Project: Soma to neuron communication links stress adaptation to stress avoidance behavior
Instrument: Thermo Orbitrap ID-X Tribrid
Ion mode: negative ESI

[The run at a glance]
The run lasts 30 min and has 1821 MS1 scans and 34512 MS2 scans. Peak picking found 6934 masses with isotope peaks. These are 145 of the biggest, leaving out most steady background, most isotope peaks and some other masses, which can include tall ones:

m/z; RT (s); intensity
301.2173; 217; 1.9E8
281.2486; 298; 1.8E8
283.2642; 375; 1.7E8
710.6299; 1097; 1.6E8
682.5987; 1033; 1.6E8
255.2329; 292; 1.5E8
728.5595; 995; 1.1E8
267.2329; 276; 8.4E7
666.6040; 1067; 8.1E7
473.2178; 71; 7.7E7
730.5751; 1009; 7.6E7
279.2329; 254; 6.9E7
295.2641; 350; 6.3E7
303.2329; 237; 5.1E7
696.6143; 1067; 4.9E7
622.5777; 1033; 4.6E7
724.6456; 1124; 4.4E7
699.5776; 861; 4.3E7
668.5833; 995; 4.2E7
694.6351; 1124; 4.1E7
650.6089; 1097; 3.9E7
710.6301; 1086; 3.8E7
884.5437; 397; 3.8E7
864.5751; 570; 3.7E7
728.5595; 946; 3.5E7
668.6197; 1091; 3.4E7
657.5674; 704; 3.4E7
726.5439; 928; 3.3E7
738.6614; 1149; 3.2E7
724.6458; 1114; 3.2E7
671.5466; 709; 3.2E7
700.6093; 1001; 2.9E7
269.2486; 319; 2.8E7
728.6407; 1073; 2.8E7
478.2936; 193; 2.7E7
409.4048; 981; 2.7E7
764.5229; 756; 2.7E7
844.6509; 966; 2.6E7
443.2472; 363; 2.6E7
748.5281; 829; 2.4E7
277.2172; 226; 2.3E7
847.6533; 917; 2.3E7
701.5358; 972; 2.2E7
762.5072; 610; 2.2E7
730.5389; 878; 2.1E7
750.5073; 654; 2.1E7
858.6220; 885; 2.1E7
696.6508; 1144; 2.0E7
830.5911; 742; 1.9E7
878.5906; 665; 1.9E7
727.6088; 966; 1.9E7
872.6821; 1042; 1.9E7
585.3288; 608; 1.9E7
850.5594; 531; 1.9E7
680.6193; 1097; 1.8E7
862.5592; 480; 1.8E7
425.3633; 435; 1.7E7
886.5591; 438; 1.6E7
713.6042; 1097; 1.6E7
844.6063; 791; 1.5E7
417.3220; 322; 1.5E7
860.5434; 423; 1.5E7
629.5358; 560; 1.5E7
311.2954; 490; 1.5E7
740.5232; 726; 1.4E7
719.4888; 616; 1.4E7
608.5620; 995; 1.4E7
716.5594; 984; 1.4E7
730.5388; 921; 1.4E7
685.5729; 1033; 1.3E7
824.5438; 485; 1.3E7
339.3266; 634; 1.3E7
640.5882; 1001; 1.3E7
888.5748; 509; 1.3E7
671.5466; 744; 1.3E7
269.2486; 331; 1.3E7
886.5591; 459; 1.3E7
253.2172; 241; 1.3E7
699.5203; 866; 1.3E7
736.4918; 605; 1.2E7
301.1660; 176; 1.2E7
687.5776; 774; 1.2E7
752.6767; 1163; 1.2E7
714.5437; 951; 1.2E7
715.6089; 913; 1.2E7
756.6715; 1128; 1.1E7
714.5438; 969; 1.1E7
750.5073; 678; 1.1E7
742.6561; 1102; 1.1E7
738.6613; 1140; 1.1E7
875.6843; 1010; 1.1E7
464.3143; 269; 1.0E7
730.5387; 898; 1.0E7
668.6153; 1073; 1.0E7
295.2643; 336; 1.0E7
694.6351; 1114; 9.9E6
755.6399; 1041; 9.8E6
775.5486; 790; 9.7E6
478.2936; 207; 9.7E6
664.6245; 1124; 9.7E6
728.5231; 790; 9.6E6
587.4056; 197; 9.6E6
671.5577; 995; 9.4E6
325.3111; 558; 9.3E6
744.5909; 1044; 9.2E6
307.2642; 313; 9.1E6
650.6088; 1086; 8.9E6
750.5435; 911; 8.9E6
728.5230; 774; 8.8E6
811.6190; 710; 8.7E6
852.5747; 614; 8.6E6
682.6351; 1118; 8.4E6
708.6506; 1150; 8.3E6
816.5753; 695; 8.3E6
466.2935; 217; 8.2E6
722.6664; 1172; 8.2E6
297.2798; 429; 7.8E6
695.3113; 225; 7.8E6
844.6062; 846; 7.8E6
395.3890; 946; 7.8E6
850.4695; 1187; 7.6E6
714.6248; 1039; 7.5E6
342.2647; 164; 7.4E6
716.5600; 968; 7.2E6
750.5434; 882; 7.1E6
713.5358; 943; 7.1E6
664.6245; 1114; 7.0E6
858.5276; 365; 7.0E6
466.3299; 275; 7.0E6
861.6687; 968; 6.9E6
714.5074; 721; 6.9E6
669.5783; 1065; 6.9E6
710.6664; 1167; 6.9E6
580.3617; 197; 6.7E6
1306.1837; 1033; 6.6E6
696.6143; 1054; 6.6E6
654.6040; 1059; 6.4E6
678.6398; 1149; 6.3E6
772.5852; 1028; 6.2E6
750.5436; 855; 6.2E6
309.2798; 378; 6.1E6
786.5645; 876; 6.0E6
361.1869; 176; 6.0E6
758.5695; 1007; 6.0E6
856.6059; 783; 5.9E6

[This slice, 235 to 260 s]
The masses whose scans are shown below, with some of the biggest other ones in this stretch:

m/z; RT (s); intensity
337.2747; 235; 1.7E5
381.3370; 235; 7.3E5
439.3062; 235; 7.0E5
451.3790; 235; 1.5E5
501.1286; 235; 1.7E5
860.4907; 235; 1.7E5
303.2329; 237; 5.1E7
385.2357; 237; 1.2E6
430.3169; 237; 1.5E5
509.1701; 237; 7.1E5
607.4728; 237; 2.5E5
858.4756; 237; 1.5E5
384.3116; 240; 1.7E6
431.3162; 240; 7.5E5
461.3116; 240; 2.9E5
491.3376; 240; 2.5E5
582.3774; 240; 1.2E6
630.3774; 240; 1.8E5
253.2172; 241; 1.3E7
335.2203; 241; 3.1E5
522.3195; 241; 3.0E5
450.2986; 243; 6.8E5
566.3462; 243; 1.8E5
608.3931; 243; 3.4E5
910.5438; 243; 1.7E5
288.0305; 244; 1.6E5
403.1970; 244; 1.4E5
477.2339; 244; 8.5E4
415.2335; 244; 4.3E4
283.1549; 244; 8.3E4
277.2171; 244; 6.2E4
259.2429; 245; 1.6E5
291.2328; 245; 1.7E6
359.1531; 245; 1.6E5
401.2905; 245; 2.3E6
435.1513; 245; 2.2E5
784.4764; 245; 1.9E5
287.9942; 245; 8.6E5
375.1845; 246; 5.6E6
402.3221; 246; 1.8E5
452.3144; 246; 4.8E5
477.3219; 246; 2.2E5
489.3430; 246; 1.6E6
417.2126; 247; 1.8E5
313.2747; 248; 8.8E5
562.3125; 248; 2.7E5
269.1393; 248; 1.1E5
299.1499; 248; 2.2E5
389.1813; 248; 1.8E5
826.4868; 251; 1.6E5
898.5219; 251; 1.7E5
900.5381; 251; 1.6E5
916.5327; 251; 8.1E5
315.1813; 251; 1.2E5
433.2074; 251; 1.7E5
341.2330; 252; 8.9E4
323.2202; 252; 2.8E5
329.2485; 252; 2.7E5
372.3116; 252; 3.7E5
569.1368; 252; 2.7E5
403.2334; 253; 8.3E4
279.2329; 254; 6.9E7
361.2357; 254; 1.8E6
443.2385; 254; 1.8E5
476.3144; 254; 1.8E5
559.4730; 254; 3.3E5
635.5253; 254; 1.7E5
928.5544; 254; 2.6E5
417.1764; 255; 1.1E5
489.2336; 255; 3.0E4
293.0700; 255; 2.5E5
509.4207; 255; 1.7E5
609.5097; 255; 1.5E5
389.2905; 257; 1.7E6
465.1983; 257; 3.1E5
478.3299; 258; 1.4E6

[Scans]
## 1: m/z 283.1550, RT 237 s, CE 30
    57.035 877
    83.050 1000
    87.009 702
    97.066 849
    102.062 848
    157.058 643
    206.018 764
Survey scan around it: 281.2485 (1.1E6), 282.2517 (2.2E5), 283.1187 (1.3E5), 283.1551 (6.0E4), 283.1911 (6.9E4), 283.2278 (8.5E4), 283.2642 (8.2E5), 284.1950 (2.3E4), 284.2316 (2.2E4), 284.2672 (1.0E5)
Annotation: Ion formula probably C15H23O5-. Confidence 0.85. The spectrum may be mixed.
Fragment ions: 57.035 C3H5O-; 83.050 C5H7O-; 87.009 C3H3O3- (loss of C12H20O2); 97.066 C6H9O- (loss of C9H14O4)

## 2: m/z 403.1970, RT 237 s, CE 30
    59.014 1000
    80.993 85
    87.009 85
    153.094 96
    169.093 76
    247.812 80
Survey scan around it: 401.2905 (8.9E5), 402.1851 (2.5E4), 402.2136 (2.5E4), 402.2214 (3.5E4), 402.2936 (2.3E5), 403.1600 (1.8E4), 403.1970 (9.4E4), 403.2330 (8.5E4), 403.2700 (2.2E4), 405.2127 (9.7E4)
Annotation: The ion is C19H31O9-. A better scan would help confirm this. Confidence 0.94. The spectrum may be mixed.
Fragment ions: 59.014 C2H3O2-; 87.009 C3H3O3-

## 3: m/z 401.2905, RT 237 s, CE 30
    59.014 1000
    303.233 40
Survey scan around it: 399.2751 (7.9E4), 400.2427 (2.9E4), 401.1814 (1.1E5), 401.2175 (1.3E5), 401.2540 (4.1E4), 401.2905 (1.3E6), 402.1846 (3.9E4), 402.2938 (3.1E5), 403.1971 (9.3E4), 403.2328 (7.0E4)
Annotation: Ion C22H41O6-, likely [M-H]- of C22H42O6; structure open. Confidence 0.77.
Fragment ions: 59.014 C2H3O2-

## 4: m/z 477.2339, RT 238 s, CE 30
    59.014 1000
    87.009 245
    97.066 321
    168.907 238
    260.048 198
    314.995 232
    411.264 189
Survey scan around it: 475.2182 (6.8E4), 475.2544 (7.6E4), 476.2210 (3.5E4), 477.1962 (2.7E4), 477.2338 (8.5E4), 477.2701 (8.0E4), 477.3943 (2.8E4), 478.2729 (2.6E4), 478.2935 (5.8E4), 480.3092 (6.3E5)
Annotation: Ion formula probably C22H37O11-. A better scan would help confirm this. Confidence 0.89. The spectrum may be mixed.
Fragment ions: 59.014 C2H3O2-; 87.009 C3H3O3-; 97.066 C6H9O-

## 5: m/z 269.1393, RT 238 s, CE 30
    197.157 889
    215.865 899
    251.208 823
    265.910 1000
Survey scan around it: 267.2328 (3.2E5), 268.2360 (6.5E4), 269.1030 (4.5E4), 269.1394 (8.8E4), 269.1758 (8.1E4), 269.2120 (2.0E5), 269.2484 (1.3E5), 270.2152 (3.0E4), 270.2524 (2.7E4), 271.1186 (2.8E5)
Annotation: Ion formula probably C14H21O5-. A better scan would help confirm this. The spectrum may be mixed.

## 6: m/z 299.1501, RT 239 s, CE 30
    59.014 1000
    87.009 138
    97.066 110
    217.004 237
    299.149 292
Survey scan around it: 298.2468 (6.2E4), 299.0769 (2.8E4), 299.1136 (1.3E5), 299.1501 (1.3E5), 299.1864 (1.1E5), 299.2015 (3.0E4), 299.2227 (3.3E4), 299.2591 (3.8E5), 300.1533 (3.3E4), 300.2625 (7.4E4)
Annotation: Ion formula probably C15H23O6-. This ion alone may not settle the call. Confidence 0.73. The spectrum may be mixed.
Fragment ions: 59.014 C2H3O2-; 87.009 C3H3O3-; 97.066 C6H9O-; 299.149 C15H23O6- (precursor)

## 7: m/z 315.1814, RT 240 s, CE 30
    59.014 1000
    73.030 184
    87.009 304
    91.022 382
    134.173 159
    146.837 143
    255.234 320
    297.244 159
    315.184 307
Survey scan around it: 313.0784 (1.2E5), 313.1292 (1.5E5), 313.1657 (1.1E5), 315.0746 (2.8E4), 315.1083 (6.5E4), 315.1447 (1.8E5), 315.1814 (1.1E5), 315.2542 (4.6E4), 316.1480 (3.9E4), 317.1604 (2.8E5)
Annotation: The ion is C16H27O6-. A better scan would help confirm this. Confidence 0.97. The spectrum may be mixed.
Fragment ions: 59.014 C2H3O2-; 73.030 C3H5O2-; 87.009 C3H3O3-; 315.184 C16H27O6- (precursor)

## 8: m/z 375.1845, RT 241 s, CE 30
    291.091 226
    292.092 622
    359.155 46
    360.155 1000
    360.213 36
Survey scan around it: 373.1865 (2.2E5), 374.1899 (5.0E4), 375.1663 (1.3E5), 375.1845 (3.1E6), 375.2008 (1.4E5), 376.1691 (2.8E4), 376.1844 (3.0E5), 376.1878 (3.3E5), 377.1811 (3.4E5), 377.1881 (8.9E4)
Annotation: Ion formula probably C18H29O8-. The selected precursor is its M+2 isotope peak.

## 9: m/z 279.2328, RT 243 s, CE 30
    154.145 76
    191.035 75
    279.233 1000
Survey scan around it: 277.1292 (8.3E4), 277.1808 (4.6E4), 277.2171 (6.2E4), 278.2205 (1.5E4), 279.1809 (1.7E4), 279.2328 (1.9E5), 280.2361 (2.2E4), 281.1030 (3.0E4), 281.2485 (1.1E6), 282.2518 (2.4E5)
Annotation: Ion formula probably C18H31O2-. A better scan would help confirm this.

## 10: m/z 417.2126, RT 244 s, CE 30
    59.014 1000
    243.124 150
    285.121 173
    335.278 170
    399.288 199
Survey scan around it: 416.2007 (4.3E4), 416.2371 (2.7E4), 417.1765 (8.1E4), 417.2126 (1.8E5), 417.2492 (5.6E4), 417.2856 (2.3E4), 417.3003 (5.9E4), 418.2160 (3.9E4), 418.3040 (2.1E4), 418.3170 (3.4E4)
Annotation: Ion formula probably C20H33O9-. Confidence 0.64. The spectrum may be mixed.
Fragment ions: 59.014 C2H3O2-; 243.124 C12H19O5- (loss of C8H14O4)

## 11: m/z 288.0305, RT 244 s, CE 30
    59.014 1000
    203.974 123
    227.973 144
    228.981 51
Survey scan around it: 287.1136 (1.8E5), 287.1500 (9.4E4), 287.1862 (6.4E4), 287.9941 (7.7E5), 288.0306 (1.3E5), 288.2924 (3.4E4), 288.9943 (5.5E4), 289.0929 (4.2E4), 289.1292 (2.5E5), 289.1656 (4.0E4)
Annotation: Formula candidates: C11H12Cl2N3O2- 0.12. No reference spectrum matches. The spectrum may be mixed.

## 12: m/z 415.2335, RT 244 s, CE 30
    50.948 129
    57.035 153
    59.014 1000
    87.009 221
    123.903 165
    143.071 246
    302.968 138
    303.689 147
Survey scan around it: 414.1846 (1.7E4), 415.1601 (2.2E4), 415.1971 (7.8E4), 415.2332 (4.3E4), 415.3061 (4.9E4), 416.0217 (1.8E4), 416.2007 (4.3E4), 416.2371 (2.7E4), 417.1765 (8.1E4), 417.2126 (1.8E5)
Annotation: Formula: undetermined. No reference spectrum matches. The spectrum may be mixed.

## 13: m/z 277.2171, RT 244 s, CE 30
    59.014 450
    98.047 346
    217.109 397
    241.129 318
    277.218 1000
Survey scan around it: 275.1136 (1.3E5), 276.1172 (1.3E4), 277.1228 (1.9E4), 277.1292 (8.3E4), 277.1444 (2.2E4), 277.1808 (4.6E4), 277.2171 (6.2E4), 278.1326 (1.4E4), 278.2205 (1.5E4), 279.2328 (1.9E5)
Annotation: The ion is C18H29O2-. A better scan would help confirm this. The spectrum may be mixed.

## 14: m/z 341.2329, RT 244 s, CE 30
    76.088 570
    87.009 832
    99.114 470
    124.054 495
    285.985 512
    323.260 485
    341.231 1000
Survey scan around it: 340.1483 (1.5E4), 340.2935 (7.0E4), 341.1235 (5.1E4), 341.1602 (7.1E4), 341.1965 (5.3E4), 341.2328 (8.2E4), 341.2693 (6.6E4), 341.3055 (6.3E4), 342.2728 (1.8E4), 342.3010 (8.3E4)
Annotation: Ion formula probably C19H33O5-. The spectrum may be mixed.

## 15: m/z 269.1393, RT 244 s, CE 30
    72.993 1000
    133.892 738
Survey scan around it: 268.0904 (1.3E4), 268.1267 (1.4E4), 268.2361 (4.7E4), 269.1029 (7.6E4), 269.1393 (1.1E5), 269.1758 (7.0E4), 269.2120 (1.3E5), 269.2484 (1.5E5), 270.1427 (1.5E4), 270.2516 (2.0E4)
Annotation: The ion is C14H21O5-. A better scan would help confirm this. Confidence 0.96. The spectrum may be mixed.
Fragment ions: 72.993 C2HO3- (loss of C12H20O2)

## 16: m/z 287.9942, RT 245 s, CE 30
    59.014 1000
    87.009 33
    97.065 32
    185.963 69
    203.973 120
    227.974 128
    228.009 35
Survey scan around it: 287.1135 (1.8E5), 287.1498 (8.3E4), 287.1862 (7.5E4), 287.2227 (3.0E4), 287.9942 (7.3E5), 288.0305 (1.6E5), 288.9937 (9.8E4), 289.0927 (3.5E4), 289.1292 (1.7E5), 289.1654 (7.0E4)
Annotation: Losses from the precursor: C2H4O2 to 227.974. Formula candidates: C8H8N3O5P2- 0.42; C10H8Cl2N3O3- 0.28. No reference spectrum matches.

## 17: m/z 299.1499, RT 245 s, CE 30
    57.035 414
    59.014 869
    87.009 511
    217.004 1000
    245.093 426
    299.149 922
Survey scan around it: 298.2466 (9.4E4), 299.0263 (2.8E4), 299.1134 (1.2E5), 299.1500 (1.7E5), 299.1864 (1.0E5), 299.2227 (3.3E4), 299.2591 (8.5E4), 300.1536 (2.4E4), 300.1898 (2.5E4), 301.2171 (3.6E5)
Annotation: The ion is C15H23O6-. This ion alone may not settle the call. Confidence 0.92. The spectrum may be mixed.
Fragment ions: 57.035 C3H5O-; 59.014 C2H3O2-; 87.009 C3H3O3-; 299.149 C15H23O6- (precursor)

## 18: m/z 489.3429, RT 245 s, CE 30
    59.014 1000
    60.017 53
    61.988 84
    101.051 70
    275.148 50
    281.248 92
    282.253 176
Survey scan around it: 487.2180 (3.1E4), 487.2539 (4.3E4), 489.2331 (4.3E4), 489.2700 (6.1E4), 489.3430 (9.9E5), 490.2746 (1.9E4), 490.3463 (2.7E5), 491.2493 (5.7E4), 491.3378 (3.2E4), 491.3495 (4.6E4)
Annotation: Ion formula probably C26H49O8-. A better scan would help confirm this. Confidence 0.77.
Fragment ions: 59.014 C2H3O2-; 281.248 C18H33O2-

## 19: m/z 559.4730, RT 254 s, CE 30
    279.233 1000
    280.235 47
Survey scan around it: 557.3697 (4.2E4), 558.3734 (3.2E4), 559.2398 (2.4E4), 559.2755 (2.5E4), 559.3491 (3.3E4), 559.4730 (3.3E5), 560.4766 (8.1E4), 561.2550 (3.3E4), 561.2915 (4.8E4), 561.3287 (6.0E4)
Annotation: Ion formula probably C36H63O4-. Confidence 0.70.
Fragment ions: 279.233 C18H31O2-

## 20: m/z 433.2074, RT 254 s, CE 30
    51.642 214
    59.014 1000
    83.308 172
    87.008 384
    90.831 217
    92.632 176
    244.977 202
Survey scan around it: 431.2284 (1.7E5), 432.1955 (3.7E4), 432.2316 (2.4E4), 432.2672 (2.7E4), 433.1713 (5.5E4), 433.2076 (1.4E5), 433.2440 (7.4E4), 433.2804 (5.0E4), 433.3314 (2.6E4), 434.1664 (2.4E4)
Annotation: Ion formula probably C20H33O10-. A better scan would help confirm this. Confidence 0.89. The spectrum may be mixed.
Fragment ions: 59.014 C2H3O2-; 87.008 C3H3O3-

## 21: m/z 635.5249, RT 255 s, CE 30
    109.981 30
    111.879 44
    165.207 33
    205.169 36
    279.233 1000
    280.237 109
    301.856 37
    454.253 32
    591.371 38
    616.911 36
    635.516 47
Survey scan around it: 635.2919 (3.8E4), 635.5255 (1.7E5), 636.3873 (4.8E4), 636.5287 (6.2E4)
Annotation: Ion formula probably C39H71O6-. Confidence 0.73.
Fragment ions: 279.233 C18H31O2-

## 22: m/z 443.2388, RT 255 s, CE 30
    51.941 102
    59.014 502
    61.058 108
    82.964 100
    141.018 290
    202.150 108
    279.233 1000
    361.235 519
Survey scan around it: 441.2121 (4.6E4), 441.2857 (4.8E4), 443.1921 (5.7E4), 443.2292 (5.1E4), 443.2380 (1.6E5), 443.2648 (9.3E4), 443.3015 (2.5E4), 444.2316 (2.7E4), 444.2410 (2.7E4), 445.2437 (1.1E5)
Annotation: Formula candidates: C21H35N2O8- 0.14. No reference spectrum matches. The spectrum may be mixed.

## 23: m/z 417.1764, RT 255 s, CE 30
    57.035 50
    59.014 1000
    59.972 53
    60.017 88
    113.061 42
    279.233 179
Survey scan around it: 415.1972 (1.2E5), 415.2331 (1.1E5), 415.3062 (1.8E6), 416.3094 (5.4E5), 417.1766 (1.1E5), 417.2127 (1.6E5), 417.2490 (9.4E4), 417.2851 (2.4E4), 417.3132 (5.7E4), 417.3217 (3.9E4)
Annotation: Ion formula probably C19H29O10-. A better scan would help confirm this. Confidence 0.89. The spectrum may be mixed.
Fragment ions: 57.035 C3H5O-; 59.014 C2H3O2-; 113.061 C6H9O2-

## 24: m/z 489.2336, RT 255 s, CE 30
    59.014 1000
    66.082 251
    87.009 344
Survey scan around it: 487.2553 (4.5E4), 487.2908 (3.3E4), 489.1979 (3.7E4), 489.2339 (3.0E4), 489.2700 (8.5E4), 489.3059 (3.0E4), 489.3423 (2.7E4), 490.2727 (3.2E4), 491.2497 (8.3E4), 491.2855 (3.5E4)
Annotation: Ion formula probably C23H37O11-. A better scan would help confirm this. Confidence 0.81. The spectrum may be mixed.
Fragment ions: 59.014 C2H3O2-; 87.009 C3H3O3-

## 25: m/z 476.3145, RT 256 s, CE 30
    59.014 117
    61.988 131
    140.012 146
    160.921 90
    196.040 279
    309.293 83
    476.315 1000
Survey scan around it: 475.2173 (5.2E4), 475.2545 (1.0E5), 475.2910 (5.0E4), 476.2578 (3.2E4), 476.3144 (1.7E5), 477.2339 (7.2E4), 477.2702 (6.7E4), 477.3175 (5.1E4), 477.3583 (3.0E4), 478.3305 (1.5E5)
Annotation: The ion is C24H47NO6P-. A better scan would help confirm this.

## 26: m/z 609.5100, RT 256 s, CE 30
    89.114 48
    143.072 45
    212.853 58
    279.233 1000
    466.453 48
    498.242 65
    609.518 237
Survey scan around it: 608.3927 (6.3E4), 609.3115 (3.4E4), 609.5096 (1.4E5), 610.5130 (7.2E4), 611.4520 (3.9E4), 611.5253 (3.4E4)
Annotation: Ion formula probably C37H69O6-.
Fragment ions: 143.072 C7H11O3-; 279.233 C18H31O2-

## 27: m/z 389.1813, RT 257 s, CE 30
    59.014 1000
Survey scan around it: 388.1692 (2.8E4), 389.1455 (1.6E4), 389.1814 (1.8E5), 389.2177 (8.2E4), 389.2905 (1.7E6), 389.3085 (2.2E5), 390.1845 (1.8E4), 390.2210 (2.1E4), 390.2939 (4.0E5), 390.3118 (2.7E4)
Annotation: The ion is C18H29O9-. A better scan would help confirm this. Confidence 0.97. The spectrum may be mixed.
Fragment ions: 59.014 C2H3O2-

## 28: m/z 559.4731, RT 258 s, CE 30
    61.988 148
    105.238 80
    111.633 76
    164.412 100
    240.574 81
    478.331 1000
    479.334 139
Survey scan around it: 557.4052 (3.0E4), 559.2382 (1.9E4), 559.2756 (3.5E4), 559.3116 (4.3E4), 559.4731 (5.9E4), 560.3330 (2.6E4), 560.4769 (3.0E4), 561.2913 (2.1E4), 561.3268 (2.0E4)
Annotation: Ion formula probably C36H63O4-. A better scan would help confirm this. Some main peaks are unassigned, so the spectrum may be mixed. The spectrum may be mixed.

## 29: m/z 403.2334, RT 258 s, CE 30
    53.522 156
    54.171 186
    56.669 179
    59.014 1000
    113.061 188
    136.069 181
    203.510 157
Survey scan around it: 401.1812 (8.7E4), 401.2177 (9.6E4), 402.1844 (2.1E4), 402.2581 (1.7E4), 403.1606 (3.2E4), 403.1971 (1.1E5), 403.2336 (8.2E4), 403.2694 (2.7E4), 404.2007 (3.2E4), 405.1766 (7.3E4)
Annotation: The ion is C20H35O8-. Confidence 0.94. The spectrum may be mixed.
Fragment ions: 59.014 C2H3O2-; 113.061 C6H9O2-

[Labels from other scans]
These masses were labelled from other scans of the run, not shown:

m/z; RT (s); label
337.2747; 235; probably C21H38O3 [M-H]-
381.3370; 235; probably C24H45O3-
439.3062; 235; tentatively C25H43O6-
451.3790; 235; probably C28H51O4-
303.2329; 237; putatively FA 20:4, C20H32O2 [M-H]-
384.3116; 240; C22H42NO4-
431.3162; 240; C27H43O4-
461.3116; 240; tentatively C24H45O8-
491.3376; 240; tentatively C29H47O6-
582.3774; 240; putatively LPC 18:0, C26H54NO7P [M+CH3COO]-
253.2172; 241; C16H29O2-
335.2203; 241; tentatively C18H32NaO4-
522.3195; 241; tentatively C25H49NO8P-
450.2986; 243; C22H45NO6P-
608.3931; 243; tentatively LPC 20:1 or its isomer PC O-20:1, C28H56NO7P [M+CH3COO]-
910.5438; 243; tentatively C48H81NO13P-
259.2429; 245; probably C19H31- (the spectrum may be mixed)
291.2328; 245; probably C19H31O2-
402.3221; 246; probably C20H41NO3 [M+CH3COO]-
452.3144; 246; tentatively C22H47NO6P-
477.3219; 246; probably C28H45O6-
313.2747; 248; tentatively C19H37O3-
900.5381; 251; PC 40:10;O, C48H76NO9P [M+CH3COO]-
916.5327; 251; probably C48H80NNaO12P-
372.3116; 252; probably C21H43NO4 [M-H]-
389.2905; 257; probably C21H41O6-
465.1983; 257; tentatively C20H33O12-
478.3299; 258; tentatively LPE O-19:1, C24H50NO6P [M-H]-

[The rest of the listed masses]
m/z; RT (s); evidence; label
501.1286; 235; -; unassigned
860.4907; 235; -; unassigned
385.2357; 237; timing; probably [M-H+CH3COONa]- of the molecule that gives 303.2329 (putatively FA 20:4)
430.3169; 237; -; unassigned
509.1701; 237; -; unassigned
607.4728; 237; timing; probably [2M-H]- of the molecule that gives 303.2329 (putatively FA 20:4)
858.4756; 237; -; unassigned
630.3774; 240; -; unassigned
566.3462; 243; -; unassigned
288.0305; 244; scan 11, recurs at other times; unassigned (perhaps background, or a peak's tail)
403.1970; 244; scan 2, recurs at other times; probably C19H31O9- (the spectrum may be mixed) (perhaps background, or a peak's tail)
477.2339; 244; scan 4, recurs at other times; tentatively C22H37O11- (the spectrum may be mixed) (perhaps background, or a peak's tail)
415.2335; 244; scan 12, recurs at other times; unassigned (perhaps background, or a peak's tail)
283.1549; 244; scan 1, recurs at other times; tentatively C15H23O5- (the spectrum may be mixed) (perhaps background, or a peak's tail)
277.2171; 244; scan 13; probably C18H29O2- (the spectrum may be mixed)
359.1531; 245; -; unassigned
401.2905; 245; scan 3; probably C22H42O6 [M-H]-
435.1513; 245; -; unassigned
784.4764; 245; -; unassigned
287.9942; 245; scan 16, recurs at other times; unassigned (perhaps background, or a peak's tail)
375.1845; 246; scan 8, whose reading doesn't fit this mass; unassigned
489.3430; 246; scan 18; tentatively C26H49O8-
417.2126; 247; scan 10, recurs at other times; tentatively C20H33O9- (the spectrum may be mixed) (perhaps background, or a peak's tail)
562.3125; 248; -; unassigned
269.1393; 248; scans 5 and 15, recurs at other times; tentatively C14H21O5- (the spectrum may be mixed) (perhaps background, or a peak's tail)
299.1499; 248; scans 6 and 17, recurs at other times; tentatively C15H23O6- (the spectrum may be mixed) (perhaps background, or a peak's tail)
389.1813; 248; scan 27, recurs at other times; probably C18H29O9- (the spectrum may be mixed) (perhaps background, or a peak's tail)
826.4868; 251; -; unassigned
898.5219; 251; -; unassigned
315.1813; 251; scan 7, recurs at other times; probably C16H27O6- (the spectrum may be mixed) (perhaps background, or a peak's tail)
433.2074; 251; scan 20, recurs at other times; tentatively C20H33O10- (the spectrum may be mixed) (perhaps background, or a peak's tail)
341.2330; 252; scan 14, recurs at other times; tentatively C19H33O5- (the spectrum may be mixed) (perhaps background, or a peak's tail)
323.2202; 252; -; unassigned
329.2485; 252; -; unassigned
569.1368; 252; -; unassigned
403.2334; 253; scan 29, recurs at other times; C20H35O8- (the spectrum may be mixed) (perhaps background, or a peak's tail)
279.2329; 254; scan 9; tentatively C18H31O2-
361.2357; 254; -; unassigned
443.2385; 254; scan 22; unassigned
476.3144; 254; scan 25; probably C24H47NO6P-
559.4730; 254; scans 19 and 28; tentatively C36H63O4-
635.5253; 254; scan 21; tentatively C39H71O6-
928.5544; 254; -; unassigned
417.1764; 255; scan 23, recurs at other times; tentatively C19H29O10- (the spectrum may be mixed) (perhaps background, or a peak's tail)
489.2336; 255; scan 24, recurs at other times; tentatively C23H37O11- (the spectrum may be mixed) (perhaps background, or a peak's tail)
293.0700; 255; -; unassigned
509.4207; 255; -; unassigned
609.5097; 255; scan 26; tentatively C37H69O6-

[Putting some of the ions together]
- At 237 s, 3 masses probably come from one molecule, putatively FA 20:4 (C20H32O2): 303.2329 [M-H]-, 385.2357 [M-H+CH3COONa]- and 607.4728 [2M-H]-.